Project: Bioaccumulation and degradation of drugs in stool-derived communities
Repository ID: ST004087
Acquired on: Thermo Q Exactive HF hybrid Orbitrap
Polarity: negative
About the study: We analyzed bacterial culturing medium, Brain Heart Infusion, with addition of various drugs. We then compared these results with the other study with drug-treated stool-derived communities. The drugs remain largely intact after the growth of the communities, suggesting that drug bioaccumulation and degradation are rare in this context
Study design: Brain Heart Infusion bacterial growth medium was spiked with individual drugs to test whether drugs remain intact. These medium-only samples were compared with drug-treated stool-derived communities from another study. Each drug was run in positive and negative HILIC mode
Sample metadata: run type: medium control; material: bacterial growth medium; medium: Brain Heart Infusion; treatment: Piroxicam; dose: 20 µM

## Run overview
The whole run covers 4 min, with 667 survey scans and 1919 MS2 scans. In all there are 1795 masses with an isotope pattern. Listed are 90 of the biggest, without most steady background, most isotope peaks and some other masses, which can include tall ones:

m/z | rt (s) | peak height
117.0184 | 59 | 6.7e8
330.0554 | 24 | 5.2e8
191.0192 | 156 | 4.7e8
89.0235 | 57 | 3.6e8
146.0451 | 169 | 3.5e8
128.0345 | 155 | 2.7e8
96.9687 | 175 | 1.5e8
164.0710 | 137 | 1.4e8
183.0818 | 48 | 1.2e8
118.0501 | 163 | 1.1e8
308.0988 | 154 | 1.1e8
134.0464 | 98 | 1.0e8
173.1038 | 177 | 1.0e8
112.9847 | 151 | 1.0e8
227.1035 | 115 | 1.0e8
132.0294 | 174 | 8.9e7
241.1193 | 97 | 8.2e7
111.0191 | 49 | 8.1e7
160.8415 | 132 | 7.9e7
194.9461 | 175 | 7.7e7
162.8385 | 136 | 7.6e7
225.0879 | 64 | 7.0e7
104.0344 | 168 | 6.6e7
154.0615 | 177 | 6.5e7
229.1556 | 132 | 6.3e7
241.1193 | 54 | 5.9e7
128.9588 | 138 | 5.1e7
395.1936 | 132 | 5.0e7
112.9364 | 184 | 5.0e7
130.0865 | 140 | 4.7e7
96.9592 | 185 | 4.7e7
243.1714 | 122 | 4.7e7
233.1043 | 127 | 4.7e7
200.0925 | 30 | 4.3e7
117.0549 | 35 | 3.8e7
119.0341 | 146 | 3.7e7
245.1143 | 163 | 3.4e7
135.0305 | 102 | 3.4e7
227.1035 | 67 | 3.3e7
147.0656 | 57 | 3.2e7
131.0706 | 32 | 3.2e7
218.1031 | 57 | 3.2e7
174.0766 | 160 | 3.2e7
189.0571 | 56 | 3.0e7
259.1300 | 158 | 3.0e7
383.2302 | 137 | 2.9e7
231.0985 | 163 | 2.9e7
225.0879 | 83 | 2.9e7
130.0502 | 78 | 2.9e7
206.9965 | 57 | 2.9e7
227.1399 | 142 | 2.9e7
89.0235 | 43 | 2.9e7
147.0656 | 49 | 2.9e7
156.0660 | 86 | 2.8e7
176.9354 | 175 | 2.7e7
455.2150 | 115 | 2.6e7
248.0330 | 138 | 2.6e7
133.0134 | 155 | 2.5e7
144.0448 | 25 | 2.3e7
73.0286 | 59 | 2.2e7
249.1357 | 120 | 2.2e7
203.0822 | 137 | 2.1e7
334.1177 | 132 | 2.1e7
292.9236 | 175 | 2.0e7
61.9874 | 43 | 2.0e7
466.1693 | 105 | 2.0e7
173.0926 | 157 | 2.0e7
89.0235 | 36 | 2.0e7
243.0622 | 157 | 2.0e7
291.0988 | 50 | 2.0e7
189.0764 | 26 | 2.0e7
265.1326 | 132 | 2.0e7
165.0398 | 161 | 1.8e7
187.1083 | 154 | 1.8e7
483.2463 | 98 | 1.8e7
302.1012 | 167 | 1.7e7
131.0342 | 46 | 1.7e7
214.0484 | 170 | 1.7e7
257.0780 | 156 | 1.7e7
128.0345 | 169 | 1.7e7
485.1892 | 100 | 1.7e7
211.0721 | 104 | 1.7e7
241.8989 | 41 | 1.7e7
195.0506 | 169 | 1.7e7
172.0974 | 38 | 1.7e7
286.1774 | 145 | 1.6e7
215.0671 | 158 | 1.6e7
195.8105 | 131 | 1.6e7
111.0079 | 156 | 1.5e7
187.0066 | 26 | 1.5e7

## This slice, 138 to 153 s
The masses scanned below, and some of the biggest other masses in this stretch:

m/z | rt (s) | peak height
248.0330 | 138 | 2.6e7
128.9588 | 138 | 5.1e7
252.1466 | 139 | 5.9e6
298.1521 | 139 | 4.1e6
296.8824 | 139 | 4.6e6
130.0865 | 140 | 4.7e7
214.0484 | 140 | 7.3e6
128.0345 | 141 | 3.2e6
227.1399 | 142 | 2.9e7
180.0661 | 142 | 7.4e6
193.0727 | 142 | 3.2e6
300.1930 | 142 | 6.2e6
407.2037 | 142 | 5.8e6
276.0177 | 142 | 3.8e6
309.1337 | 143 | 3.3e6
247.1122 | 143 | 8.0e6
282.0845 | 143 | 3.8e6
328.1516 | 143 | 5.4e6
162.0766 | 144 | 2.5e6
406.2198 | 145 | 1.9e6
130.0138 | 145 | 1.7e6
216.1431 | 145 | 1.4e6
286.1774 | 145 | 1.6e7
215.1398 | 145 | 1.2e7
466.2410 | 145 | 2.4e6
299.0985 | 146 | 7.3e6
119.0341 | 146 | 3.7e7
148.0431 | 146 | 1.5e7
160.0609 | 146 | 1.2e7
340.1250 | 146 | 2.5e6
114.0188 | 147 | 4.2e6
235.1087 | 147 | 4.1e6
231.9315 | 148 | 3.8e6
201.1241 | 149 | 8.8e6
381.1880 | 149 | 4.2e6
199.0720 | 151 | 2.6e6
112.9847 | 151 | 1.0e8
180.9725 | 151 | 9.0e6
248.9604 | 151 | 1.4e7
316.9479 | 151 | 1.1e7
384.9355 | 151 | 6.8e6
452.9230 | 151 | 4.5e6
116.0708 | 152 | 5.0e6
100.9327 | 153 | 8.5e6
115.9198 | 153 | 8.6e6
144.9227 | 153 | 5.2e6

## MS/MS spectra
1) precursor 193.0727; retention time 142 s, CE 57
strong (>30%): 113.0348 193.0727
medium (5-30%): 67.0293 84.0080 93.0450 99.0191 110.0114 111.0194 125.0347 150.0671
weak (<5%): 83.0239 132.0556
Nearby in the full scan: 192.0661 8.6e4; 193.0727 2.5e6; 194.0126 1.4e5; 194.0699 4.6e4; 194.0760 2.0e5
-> Tentatively Cyclo(-Gly-His), O=C1CNC(=O)C(Cc2cnc[nH]2)N1 or a related isomer (C8H10N4O2, [M-H]-). Class: Carboxylic acids and derivatives.
Annotated peaks: 67.0293 C3H3N2- | 83.0239 C3H3N2O- | 84.0080 C3H2NO2- | 93.0450 C5H5N2- | 99.0191 C3H3N2O2- (C5H6N2 lost) | 111.0194 C4H3N2O2- (C4H6N2 lost) | 113.0348 C4H5N2O2- (C4H4N2 lost) | 125.0347 C5H5N2O2- (C3H4N2 lost) | 150.0671 C7H8N3O- (HNCO lost) | 193.0727 C8H9N4O2- precursor

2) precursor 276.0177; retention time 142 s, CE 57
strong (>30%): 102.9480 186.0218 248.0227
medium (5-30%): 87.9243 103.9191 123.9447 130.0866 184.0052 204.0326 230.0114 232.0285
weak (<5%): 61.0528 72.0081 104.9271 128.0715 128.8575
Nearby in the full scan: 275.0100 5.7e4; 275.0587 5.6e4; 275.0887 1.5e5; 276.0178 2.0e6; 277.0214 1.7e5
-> Best ion formula, uncertain: C9H10NO7S-.
Annotated peaks: 72.0081 C2H2NO2- | 128.0715 C6H10NO2- | 184.0052 C7H6NO3S- (C2H4O4 lost) | 186.0218 C7H8NO3S- (C2H2O4 lost) | 204.0326 C7H10NO4S- (C2O3 lost) | 230.0114 C8H8NO5S- (CH2O2 lost) | 232.0285 C8H10NO5S- (CO2 lost) | 248.0227 C8H10NO6S- (CO lost)

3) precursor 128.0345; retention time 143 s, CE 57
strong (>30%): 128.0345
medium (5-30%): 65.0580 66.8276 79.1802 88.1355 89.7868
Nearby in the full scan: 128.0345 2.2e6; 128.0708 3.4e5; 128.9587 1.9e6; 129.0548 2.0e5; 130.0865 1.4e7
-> The ion is C5H6NO3-. A better scan would help confirm this.

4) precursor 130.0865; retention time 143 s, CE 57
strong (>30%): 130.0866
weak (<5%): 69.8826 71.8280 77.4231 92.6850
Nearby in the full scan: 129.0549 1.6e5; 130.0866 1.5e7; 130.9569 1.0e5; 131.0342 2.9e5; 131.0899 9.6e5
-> Best ion formula, uncertain: C6H12NO2-. A better scan would help confirm this.

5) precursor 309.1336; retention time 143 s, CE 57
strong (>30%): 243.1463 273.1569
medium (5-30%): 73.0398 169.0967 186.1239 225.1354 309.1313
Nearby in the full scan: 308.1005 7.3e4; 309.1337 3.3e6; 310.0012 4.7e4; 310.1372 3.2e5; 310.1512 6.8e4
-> Likely formula C11H22N4O4 ([M+Cl]-, ion C11H22ClN4O4-).
Annotated peaks: 73.0398 C2H5N2O- | 169.0967 C8H13N2O2- | 186.1239 C8H16N3O2- | 243.1463 C10H19N4O3- (CH3ClO lost) | 273.1569 C11H21N4O4- (HCl lost) | 309.1313 C11H22ClN4O4- precursor
Possible structures for C11H22N4O4 [M+Cl]- (probability): CC(C)CC(NC(=O)C(N)CO)C(=O)NCC(N)=O, p=15% | CCC(C)C(NC(=O)C(N)CO)C(=O)NCC(N)=O (in silico), p=6% | other, p=79%

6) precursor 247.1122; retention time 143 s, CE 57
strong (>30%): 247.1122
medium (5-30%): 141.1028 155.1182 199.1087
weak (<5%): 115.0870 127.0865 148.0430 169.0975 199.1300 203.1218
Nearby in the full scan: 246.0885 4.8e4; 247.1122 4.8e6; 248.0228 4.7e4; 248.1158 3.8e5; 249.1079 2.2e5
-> The ion is C10H19N2O3S-.
Annotated peaks: 115.0870 C5H11N2O- | 127.0865 C6H11N2O- | 141.1028 C7H13N2O- | 148.0430 C5H10NO2S- (C5H9NO lost) | 155.1182 C8H15N2O- (C2H4O2S lost) | 199.1087 C9H15N2O3- (CH4S lost) | 203.1218 C9H19N2OS- (CO2 lost) | 247.1122 C10H19N2O3S- precursor

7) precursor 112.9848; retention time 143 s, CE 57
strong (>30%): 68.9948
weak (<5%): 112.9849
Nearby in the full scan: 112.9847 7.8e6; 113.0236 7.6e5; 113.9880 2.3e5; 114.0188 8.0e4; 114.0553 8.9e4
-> [M-H]- of C2HF3O2; best candidate, uncertain: Trifluoroacetic acid, O=C(O)C(F)(F)F.
Annotated peaks: 68.9948 CF3- (CO2 lost) | 112.9849 C2F3O2- precursor
Possible structures for C2HF3O2 [M-H]- (probability): Trifluoroacetic acid, O=C(O)C(F)(F)F, p=70% | other, p=30%

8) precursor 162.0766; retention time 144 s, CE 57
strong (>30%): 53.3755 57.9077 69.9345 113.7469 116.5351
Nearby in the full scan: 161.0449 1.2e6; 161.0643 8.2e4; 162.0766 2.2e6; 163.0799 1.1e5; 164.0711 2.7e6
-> Best ion formula, uncertain: C6H12NO4-. This ion alone may not settle the call. Some main peaks are unassigned, so the spectrum may be mixed.

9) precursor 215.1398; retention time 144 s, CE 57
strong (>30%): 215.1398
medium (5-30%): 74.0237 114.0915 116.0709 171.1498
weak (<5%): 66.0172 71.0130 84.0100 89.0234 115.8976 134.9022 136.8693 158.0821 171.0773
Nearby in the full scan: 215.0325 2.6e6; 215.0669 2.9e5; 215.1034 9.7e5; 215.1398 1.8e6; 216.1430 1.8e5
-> Tentatively Valylvaline, CC(C)C(N)C(=O)NC(C(=O)O)C(C)C or a related isomer (C10H20N2O3, [M-H]-). Class: Carboxylic acids and derivatives. The spectrum may be mixed.
Annotated peaks: 71.0130 C3H3O2- | 74.0237 C2H4NO2- | 84.0100 C3H2NO2- | 89.0234 C3H5O3- | 114.0915 C6H12NO- | 116.0709 C5H10NO2- (C5H9NO lost) | 158.0821 C7H12NO3- (C3H7N lost) | 171.0773 C7H11N2O3- (C3H8 lost) | 171.1498 C9H19N2O- (CO2 lost) | 215.1398 C10H19N2O3- precursor

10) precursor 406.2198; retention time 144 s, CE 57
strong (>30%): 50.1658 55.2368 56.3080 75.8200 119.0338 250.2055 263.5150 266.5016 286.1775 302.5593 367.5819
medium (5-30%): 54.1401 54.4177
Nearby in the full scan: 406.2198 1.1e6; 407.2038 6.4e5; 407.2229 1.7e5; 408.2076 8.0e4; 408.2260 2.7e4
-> Best ion formula, uncertain: C15H37NO9P-. A better scan would help confirm this. Some main peaks are unassigned, so the spectrum may be mixed.

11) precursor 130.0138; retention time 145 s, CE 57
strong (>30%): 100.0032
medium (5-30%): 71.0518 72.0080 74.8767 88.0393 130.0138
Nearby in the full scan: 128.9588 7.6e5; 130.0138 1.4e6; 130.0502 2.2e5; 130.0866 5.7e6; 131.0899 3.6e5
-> Likely formula C4H5NO4 ([M-H]-, ion C4H4NO4-). The spectrum may be mixed.
Annotated peaks: 72.0080 C2H2NO2- (C2H2O2 lost) | 100.0032 C3H2NO3- (CH2O lost) | 130.0138 C4H4NO4- precursor

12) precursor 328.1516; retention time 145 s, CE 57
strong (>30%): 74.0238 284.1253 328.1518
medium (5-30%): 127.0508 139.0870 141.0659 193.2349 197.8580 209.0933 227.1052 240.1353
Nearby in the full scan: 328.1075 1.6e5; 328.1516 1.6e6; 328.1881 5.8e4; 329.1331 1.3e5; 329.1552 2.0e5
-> Likely formula C14H23N3O6 ([M-H]-, ion C14H22N3O6-).
Annotated peaks: 74.0238 C2H4NO2- | 127.0508 C5H7N2O2- | 139.0870 C7H11N2O- | 141.0659 C6H9N2O2- | 209.0933 C10H13N2O3- | 328.1518 C14H22N3O6- precursor
Possible structures for C14H23N3O6 [M-H]- (probability): CC(C)C(NC(=O)C1CCC(=O)N1)C(=O)NC(C(=O)O)C(C)O (in silico), p=16% | other, p=84%

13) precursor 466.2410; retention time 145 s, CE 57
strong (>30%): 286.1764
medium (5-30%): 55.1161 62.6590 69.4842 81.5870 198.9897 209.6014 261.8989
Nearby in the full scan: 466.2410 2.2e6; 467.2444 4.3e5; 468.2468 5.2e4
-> Best ion formula, uncertain: C17H41NO11P-. This ion alone may not settle the call.

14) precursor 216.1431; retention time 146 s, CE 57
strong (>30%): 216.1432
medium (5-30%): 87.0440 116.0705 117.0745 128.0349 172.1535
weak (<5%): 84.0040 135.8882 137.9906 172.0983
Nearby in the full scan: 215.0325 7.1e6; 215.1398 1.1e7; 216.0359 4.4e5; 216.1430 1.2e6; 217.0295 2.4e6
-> The ion is C10H19N2O3-. The selected precursor is its M+1 isotope peak.

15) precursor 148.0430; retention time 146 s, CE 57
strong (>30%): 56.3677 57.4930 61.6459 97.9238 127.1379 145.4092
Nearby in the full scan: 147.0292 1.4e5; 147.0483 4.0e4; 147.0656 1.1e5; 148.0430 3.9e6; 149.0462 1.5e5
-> Best ion formula, uncertain: C5H10NO2S-. A better scan would help confirm this. Some main peaks are unassigned, so the spectrum may be mixed.

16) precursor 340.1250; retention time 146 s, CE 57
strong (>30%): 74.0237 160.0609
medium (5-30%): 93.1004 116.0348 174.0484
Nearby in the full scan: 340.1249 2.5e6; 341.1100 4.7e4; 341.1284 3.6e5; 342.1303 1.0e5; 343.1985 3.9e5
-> Tentative formulas, best first: C13H26NO5S2-, score 0.12; C16H22NO5S-, score 0.10. Mass differences fit C6H12O6 to 160.0609. Small ions: 116.0348 C4H6NO3-, 74.0237 C2H4NO2-.

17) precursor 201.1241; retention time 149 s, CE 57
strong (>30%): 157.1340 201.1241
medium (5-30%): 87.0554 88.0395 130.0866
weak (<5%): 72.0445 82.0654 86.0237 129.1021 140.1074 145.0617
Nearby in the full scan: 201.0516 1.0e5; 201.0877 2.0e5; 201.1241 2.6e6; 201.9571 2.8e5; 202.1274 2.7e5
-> The ion is C9H17N2O3-. Class: Carboxylic acids and derivatives.
Annotated peaks: 72.0445 C3H6NO- | 82.0654 C5H8N- | 86.0237 C3H4NO2- | 87.0554 C3H7N2O- | 88.0395 C3H6NO2- | 130.0866 C6H12NO2- (C3H5NO lost) | 140.1074 C8H14NO- (CH3NO2 lost) | 157.1340 C8H17N2O- (CO2 lost) | 201.1241 C9H17N2O3- precursor

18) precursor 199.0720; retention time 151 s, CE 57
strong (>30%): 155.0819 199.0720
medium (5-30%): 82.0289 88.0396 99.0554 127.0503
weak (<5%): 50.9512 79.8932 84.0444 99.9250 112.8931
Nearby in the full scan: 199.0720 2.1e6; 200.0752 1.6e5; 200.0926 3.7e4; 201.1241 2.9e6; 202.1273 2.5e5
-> The ion is C8H11N2O4-. Class: Carboxylic acids and derivatives.
Annotated peaks: 82.0289 C4H4NO- | 84.0444 C4H6NO- | 88.0396 C3H6NO2- | 99.0554 C4H7N2O- | 127.0503 C5H7N2O2- (C3H4O2 lost) | 155.0819 C7H11N2O2- (CO2 lost) | 199.0720 C8H11N2O4- precursor

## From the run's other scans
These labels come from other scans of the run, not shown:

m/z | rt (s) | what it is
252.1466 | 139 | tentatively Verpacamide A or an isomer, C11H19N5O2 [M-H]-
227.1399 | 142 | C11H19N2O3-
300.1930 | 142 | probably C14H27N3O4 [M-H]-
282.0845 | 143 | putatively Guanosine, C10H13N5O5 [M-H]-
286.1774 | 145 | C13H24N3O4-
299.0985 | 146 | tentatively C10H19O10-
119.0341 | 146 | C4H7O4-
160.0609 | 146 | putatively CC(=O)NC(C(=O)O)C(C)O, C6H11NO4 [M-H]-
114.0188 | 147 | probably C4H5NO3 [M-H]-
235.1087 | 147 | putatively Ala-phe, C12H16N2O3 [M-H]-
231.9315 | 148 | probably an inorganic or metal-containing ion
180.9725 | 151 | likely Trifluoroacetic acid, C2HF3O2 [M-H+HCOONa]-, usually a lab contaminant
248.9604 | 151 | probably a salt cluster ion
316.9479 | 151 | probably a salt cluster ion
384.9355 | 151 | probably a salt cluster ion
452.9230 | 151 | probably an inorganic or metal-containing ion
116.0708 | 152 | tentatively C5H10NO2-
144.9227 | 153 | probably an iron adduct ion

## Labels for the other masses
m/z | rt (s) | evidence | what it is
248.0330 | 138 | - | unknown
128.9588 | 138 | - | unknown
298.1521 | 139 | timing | probably [M+HCOO]- of the molecule that gives 252.1466 (tentatively Verpacamide A or an isomer)
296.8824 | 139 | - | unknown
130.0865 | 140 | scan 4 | tentatively C6H12NO2-
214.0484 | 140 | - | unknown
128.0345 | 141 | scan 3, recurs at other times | probably C5H6NO3- (perhaps background, or a peak's tail)
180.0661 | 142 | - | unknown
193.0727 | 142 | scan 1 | tentatively Cyclo(-Gly-His) or an isomer, C8H10N4O2 [M-H]-
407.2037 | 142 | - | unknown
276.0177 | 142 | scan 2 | tentatively C9H10NO7S-
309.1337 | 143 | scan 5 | probably C11H22N4O4 [M+Cl]-
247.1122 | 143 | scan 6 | C10H19N2O3S-
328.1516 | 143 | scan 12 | probably C14H23N3O6 [M-H]-
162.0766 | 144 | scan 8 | tentatively C6H12NO4- (the spectrum may be mixed)
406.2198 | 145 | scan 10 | tentatively C15H37NO9P- (the spectrum may be mixed)
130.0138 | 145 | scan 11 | probably C4H5NO4 [M-H]- (the spectrum may be mixed)
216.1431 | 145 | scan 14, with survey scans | probably an isotope peak of 215.1398
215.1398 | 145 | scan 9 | tentatively Valylvaline or an isomer, C10H20N2O3 [M-H]- (the spectrum may be mixed)
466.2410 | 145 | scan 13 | tentatively C17H41NO11P-
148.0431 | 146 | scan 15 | tentatively C5H10NO2S- (the spectrum may be mixed)
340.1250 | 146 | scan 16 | unknown
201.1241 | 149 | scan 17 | C9H17N2O3-
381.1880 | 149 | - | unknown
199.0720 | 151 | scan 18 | C8H11N2O4-
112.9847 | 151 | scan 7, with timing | probably [M-H]- of the molecule that gives 180.9725 (likely Trifluoroacetic acid), usually a lab contaminant
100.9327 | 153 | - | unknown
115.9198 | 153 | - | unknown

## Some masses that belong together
- At 139 s, 2 masses probably come from one molecule, tentatively Verpacamide A or an isomer (C11H19N5O2): 252.1466 [M-H]- and 298.1521 [M+HCOO]-.
- At 151 s, 2 masses probably come from one molecule, likely Trifluoroacetic acid (C2HF3O2), usually a lab contaminant: 180.9725 [M-H+HCOONa]- and 112.9847 [M-H]-.